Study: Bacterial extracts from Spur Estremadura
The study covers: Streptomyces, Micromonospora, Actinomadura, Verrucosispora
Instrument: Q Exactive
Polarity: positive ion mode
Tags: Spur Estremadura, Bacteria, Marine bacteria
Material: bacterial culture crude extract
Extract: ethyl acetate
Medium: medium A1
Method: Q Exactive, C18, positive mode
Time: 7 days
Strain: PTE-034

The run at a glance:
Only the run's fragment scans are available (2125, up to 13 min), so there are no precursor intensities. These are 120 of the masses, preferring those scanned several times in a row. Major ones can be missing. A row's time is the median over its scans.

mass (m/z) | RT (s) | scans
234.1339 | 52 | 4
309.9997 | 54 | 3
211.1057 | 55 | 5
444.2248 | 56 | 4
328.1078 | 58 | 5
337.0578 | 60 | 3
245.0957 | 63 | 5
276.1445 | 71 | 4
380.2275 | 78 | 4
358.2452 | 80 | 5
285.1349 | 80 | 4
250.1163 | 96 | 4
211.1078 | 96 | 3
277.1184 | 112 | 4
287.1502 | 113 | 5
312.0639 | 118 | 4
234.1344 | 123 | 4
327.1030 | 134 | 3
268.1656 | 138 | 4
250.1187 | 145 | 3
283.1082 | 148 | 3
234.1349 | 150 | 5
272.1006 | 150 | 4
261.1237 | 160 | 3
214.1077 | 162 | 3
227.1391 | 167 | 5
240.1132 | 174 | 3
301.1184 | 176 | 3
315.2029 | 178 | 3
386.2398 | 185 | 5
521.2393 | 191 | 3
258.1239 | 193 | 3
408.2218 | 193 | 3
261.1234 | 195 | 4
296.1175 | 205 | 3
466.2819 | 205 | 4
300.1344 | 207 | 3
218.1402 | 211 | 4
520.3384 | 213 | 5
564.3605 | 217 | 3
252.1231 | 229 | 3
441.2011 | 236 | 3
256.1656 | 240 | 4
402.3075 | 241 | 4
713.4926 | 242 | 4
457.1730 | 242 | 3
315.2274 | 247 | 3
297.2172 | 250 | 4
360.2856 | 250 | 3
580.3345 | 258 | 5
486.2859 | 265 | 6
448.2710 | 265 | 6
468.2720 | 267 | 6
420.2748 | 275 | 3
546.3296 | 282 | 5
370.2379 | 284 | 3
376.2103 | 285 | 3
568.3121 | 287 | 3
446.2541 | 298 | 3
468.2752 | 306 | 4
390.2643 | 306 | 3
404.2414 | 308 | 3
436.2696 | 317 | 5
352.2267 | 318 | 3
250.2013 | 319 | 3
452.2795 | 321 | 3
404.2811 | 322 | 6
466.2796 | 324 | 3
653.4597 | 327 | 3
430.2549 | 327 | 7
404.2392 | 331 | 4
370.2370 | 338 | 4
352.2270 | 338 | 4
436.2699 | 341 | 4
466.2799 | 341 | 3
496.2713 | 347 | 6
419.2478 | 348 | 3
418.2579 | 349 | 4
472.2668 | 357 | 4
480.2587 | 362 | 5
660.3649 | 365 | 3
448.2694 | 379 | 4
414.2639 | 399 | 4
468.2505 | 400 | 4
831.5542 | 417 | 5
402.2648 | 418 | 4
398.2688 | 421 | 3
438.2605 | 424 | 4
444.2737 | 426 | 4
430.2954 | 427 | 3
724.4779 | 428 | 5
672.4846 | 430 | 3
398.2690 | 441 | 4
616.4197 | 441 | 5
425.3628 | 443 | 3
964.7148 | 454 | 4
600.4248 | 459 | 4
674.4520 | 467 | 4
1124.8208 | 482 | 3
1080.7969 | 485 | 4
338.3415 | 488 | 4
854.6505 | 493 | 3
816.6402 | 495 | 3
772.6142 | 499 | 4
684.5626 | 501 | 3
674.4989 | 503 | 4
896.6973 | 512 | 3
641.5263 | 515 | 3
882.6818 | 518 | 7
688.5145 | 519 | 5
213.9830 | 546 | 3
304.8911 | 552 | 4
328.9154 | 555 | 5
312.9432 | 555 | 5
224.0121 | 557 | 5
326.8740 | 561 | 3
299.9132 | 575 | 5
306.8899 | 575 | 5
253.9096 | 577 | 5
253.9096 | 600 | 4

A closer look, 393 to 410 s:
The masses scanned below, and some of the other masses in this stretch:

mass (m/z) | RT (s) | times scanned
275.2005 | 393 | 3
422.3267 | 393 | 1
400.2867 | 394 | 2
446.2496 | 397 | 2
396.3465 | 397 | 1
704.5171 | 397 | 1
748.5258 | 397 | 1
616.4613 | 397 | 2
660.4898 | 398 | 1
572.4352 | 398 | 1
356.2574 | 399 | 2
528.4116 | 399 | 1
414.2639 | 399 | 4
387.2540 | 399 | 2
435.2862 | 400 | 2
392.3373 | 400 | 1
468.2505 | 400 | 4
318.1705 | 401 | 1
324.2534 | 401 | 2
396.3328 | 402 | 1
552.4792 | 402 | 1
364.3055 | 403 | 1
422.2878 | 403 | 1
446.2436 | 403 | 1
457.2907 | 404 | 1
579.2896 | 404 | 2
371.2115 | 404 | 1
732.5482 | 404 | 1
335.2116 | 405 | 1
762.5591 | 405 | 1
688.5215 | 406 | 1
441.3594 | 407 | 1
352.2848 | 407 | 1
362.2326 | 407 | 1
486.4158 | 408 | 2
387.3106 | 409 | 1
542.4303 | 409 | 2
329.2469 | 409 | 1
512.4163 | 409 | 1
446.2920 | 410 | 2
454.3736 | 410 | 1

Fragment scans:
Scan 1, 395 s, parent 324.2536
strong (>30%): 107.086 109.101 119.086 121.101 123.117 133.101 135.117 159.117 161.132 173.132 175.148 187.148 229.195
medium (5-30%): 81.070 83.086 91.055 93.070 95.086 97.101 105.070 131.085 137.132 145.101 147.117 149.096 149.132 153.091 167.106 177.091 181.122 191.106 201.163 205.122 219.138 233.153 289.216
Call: Ion formula C19H34NO3+; adduct and structure open.
Assigned peaks:
289.216 C19H29O2+ (loss of H2O + NH3)
229.195 C17H25+
181.122 C11H17O2+ (loss of C8H17NO)
177.091 C11H13O2+
175.148 C13H19+ (loss of C6H15NO3)
173.132 C13H17+
167.106 C10H15O2+ (loss of C9H19NO)
161.132 C12H17+ (loss of C7H17NO3)
159.117 C12H15+
153.091 C9H13O2+ (loss of C10H21NO)
149.132 C11H17+ (loss of C8H17NO3)
149.096 C10H13O+ (loss of C9H21NO2)
147.117 C11H15+ (loss of C8H19NO3)
145.101 C11H13+
137.132 C10H17+ (loss of C9H17NO3)
135.117 C10H15+ (loss of C9H19NO3)
133.101 C10H13+ (loss of C9H21NO3)
131.085 C10H11+
123.117 C9H15+
121.101 C9H13+
119.086 C9H11+
109.101 C8H13+
107.086 C8H11+
105.070 C8H9+
97.101 C7H13+
95.086 C7H11+
93.070 C7H9+
91.055 C7H7+
83.086 C6H11+
81.070 C6H9+

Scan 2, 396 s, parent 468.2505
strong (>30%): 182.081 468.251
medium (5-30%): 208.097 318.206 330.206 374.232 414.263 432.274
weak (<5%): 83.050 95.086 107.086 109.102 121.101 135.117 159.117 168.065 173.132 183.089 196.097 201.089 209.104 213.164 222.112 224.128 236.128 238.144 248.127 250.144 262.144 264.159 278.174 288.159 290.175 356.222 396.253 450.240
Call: Mass differences fit HCl to 432.274. By mass alone: 159.117 C12H15+, 135.117 C10H15+, 121.101 C9H13+.

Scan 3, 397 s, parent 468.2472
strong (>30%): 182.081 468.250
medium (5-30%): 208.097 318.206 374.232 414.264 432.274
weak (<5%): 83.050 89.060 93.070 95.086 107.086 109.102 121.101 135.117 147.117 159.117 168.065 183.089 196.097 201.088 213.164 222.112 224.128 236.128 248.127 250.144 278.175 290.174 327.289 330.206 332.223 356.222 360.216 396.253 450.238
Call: By mass alone: 159.117 C12H15+, 135.117 C10H15+, 121.101 C9H13+.

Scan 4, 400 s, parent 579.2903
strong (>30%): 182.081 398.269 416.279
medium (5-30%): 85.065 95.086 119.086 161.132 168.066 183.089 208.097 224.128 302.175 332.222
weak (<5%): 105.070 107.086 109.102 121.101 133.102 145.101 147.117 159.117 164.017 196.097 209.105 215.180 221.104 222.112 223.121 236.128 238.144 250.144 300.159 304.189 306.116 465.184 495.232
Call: By mass alone: 161.132 C12H17+, 119.086 C9H11+, 95.086 C7H11+, 85.065 C5H9O+.

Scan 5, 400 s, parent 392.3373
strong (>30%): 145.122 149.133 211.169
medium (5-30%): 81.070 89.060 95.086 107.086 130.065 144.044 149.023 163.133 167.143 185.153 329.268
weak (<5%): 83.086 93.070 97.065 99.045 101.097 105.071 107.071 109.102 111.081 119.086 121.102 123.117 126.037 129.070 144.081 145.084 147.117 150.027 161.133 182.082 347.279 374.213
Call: Ion formula probably C21H46NO5+. Another ion of the same compound would help confirm this.
Assigned peaks:
329.268 C19H37O4+
211.169 C13H23O2+
185.153 C11H21O2+
167.143 C11H19O+
163.133 C8H19O3+
149.133 C11H17+
145.122 C8H17O2+
121.102 C9H13+
107.086 C8H11+
107.071 C4H11O3+
99.045 C5H7O2+
95.086 C7H11+
93.070 C7H9+
81.070 C6H9+

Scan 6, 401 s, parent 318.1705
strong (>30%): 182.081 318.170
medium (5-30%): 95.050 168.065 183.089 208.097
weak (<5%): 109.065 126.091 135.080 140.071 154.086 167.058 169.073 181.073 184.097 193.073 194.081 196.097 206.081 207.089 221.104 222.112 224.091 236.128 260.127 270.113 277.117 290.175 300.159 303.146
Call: Ion formula C18H24NO4+; adduct and structure open.
Assigned peaks:
318.170 C18H24NO4+ precursor
290.175 C17H24NO3+ (loss of CO)
222.112 C12H16NO3+ (loss of C6H8O)
208.097 C11H14NO3+ (loss of C7H10O)
182.081 C9H12NO3+ (loss of C9H12O)
168.065 C8H10NO3+ (loss of C10H14O)
95.050 C6H7O+

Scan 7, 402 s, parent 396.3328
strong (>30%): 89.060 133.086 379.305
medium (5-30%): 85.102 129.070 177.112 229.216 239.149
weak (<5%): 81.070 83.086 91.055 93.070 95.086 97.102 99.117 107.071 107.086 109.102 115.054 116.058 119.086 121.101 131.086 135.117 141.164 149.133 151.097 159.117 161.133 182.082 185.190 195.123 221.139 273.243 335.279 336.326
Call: Likely formula C20H42O6 ([M+NH4]+, ion C20H46NO6+).
Ranked candidates for C20H42O6 [M+NH4]+:
2-[2-[2-[2-(2-decoxyethoxy)ethoxy]ethoxy]ethoxy]ethanol, CCCCCCCCCCOCCOCCOCCOCCOCCO, p=0.52
CCCCC(C)CCCCOCCOCCOCCOCCOCCO, p=0.06
CCCCCCC(C)CCOCCOCCOCCOCCOCCO, p=0.05
CC(C)CCCCCCCOCCOCCOCCOCCOCCO, p=0.04
CCCCCC(C)CCCOCCOCCOCCOCCOCCO, p=0.04
something else, p=0.29
Assigned peaks:
379.305 C20H43O6+ (loss of NH3)
239.149 C10H23O6+ (loss of C10H23N)
177.112 C8H17O4+
133.086 C6H13O3+
129.070 C10H9+
89.060 C4H9O2+
85.102 C6H13+

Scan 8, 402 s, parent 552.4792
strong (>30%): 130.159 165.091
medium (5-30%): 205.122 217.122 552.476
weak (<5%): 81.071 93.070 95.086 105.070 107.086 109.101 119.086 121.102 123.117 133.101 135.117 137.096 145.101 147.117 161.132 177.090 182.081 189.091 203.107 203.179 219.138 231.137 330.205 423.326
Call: Ion formula probably C37H62NO2+.
Assigned peaks:
552.476 C37H62NO2+ precursor
217.122 C14H17O2+
205.122 C13H17O2+
165.091 C10H13O2+
130.159 C8H20N+
109.101 C8H13+
81.071 C6H9+

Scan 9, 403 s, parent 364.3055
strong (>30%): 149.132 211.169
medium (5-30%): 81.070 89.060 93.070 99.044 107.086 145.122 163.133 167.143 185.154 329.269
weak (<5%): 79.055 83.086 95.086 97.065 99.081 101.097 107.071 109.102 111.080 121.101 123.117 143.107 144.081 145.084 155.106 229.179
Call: Ion formula probably C19H42NO5+. Another ion of the same compound would help confirm this.
Assigned peaks:
329.269 C19H37O4+ (loss of H2O + NH3)
185.154 C11H21O2+
167.143 C11H19O+
163.133 C8H19O3+
149.132 C11H17+
145.122 C8H17O2+
121.101 C9H13+
107.086 C8H11+
107.071 C4H11O3+
99.044 C5H7O2+
95.086 C7H11+
93.070 C7H9+
81.070 C6H9+

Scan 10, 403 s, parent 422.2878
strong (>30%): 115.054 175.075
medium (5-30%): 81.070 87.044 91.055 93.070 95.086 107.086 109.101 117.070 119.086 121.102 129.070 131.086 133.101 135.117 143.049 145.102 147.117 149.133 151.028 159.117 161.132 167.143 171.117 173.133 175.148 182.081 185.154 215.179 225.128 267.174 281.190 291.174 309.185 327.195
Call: By mass alone: 173.133 C13H17+, 171.117 C13H15+, 161.132 C12H17+, 159.117 C12H15+, 149.133 C11H17+, 147.117 C11H15+, 145.102 C11H13+, 135.117 C10H15+, 133.101 C10H13+, 131.086 C10H11+, 129.070 C10H9+, 121.102 C9H13+, 119.086 C9H11+, 117.070 C9H9+, 115.054 C9H7+, 109.101 C8H13+, 107.086 C8H11+, 95.086 C7H11+, 93.070 C7H9+, 91.055 C7H7+, 87.044 C4H7O2+, 81.070 C6H9+. Tentative formulas, best first: C24H40NO5+, score 0.42.

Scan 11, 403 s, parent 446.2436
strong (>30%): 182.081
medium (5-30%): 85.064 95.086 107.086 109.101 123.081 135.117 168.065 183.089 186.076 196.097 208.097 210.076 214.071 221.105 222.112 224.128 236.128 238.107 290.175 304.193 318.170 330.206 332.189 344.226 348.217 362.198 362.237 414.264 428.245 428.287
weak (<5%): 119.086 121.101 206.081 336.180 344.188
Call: By mass alone: 135.117 C10H15+, 109.101 C8H13+, 107.086 C8H11+, 95.086 C7H11+.

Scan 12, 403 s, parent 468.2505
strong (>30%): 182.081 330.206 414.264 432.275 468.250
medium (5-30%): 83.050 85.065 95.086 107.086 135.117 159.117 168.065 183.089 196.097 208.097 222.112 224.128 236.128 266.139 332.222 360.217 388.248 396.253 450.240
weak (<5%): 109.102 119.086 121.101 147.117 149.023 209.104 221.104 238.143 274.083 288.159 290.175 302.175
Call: Mass differences fit H2O to 450.240, HCl to 432.275. By mass alone: 159.117 C12H15+, 135.117 C10H15+, 107.086 C8H11+, 95.086 C7H11+, 85.065 C5H9O+, 83.050 C5H7O+.

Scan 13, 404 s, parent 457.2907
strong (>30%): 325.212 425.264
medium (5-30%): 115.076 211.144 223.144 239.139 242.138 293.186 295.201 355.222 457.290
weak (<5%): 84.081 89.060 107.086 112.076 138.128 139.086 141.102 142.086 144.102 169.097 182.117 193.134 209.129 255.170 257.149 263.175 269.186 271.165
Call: Ion formula probably C23H41N2O7+.
Assigned peaks:
457.290 C23H41N2O7+ precursor
425.264 C22H37N2O6+ (loss of CH4O)
355.222 C18H31N2O5+ (loss of C5H10O2)
325.212 C17H29N2O4+ (loss of C6H12O3)
295.201 C16H27N2O3+ (loss of C7H14O4)
293.186 C16H25N2O3+ (loss of C7H16O4)
242.138 C12H20NO4+
239.139 C12H19N2O3+
223.144 C12H19N2O2+
211.144 C11H19N2O2+
144.102 C7H14NO2+
138.128 C9H16N+
115.076 C6H11O2+

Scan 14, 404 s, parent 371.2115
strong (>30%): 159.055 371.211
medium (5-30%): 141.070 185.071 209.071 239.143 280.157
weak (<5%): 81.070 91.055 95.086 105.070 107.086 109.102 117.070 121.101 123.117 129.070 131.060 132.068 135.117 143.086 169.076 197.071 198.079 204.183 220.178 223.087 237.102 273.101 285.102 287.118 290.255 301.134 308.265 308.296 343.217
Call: By mass alone: 141.070 C11H9+. Tentative formulas, best first: C25H27N2O+, score 0.41; C17H31N4O3S+, score 0.11.

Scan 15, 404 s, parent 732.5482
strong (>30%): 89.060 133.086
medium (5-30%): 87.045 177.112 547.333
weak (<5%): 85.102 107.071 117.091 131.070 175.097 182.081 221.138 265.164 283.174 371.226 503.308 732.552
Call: [M+NH4]+ of C36H74O13; a weak lead is CCCCCCCCCCCCOCCOCCOCCOCCOCCOCCOCCOCCOCCOCCOCCOCCO or something close to it.
Assigned peaks:
732.552 C36H78NO13+ precursor
547.333 C24H51O13+ (loss of C12H27N)
177.112 C8H17O4+
133.086 C6H13O3+
89.060 C4H9O2+
87.045 C4H7O2+

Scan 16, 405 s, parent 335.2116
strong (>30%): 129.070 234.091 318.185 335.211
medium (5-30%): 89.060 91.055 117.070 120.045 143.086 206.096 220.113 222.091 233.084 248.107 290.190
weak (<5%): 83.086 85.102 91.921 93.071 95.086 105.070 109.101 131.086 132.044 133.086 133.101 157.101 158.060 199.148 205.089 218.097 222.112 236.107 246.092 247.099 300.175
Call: Likely formula C22H26N2O ([M+H]+, ion C22H27N2O+).
Assigned peaks:
335.211 C22H27N2O+ precursor
318.185 C22H24NO+ (loss of NH3)
290.190 C21H24N+ (loss of CH3NO)
248.107 C17H14NO+ (loss of C5H13N)
234.091 C16H12NO+ (loss of C6H15N)
233.084 C16H11NO+•
222.091 C15H12NO+ (loss of C7H15N)
220.113 C16H14N+ (loss of C6H13NO)
206.096 C15H12N+ (loss of C7H15NO)
143.086 C11H11+ (loss of C11H16N2O)
129.070 C10H9+
120.045 C7H6NO+
117.070 C9H9+
91.055 C7H7+

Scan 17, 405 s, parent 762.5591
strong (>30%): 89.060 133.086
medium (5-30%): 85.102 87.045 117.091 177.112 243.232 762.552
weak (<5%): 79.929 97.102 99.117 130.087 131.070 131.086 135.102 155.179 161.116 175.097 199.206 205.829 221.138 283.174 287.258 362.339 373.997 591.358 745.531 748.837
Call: Ion formula probably C37H80NO14+.
Ranked candidates for C37H76O14 [M+NH4]+:
CCCCCCCCCCOCC(C)OCCOCCOCCOCCOCCOCCOCCOCCOCCOCCOCCOCCO (in silico), p=0.12
CCCCCCCCCCCOCCOCCOCCOCCOCCOCCOCCOCCOCCOCCOCCOCCOCCO, p=0.03
something else, p=0.85
Assigned peaks:
762.552 C37H80NO14+ precursor
287.258 C17H35O3+
243.232 C15H31O2+
177.112 C8H17O4+
133.086 C6H13O3+
117.091 C6H13O2+
89.060 C4H9O2+
87.045 C4H7O2+
85.102 C6H13+

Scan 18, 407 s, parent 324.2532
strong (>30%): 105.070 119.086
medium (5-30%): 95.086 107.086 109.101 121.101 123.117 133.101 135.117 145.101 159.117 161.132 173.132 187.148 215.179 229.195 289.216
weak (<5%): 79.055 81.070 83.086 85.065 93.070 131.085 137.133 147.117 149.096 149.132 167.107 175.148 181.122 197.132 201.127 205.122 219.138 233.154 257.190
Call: Likely formula C19H30O3 ([M+NH4]+, ion C19H34NO3+).
Assigned peaks:
289.216 C19H29O2+ (loss of H2O + NH3)
229.195 C17H25+
215.179 C16H23+
173.132 C13H17+
161.132 C12H17+ (loss of C7H17NO3)
159.117 C12H15+
147.117 C11H15+ (loss of C8H19NO3)
145.101 C11H13+
135.117 C10H15+ (loss of C9H19NO3)
133.101 C10H13+ (loss of C9H21NO3)
123.117 C9H15+
121.101 C9H13+
119.086 C9H11+
109.101 C8H13+
107.086 C8H11+
105.070 C8H9+
95.086 C7H11+
93.070 C7H9+

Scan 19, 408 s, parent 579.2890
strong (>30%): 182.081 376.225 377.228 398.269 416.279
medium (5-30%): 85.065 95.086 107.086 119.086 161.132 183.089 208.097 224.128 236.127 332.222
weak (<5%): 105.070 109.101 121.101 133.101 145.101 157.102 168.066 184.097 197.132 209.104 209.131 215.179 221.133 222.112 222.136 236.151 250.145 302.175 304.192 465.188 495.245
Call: By mass alone: 161.132 C12H17+, 119.086 C9H11+, 107.086 C8H11+, 95.086 C7H11+, 85.065 C5H9O+.

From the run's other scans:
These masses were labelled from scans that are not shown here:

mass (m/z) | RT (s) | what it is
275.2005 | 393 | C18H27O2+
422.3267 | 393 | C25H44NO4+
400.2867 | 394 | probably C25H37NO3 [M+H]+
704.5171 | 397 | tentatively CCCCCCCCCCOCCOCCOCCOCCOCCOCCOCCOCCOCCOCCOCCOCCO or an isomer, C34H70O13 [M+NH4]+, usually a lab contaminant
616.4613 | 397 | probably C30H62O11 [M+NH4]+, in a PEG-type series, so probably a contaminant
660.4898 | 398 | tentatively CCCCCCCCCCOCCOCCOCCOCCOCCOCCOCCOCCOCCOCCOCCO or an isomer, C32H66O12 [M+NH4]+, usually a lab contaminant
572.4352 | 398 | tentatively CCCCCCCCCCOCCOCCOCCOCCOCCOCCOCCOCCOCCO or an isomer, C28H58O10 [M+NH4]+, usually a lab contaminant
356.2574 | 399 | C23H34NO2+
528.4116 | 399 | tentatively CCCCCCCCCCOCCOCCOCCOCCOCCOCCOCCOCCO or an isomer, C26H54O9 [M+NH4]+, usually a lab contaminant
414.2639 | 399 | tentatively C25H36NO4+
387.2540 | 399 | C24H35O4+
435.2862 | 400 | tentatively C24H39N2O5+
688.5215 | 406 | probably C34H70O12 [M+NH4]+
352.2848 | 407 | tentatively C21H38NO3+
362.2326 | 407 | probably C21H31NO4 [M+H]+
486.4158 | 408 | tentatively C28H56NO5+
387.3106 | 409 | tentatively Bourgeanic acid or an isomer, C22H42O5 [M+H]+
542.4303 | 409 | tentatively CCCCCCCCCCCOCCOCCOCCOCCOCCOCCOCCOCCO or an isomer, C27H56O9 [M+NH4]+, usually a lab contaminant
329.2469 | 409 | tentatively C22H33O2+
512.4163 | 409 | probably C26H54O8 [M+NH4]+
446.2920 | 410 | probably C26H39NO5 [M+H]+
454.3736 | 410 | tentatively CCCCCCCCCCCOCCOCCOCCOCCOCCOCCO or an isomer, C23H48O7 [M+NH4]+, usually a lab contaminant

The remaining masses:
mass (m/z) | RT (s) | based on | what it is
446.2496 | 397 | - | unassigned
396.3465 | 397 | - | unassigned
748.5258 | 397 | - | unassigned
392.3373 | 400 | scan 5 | tentatively C21H46NO5+
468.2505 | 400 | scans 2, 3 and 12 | unassigned
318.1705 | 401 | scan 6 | C18H24NO4+
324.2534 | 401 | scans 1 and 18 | probably C19H30O3 [M+NH4]+
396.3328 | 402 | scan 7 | probably C20H42O6 [M+NH4]+
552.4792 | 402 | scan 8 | tentatively C37H62NO2+
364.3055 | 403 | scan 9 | tentatively C19H42NO5+
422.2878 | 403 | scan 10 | unassigned
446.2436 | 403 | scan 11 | unassigned
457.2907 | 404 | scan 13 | tentatively C23H41N2O7+
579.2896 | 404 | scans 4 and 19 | unassigned
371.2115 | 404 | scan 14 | unassigned
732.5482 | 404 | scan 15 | tentatively CCCCCCCCCCCCOCCOCCOCCOCCOCCOCCOCCOCCOCCOCCOCCOCCO or an isomer, C36H74O13 [M+NH4]+, usually a lab contaminant
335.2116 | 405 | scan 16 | probably C22H26N2O [M+H]+
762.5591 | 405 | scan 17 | tentatively C37H80NO14+
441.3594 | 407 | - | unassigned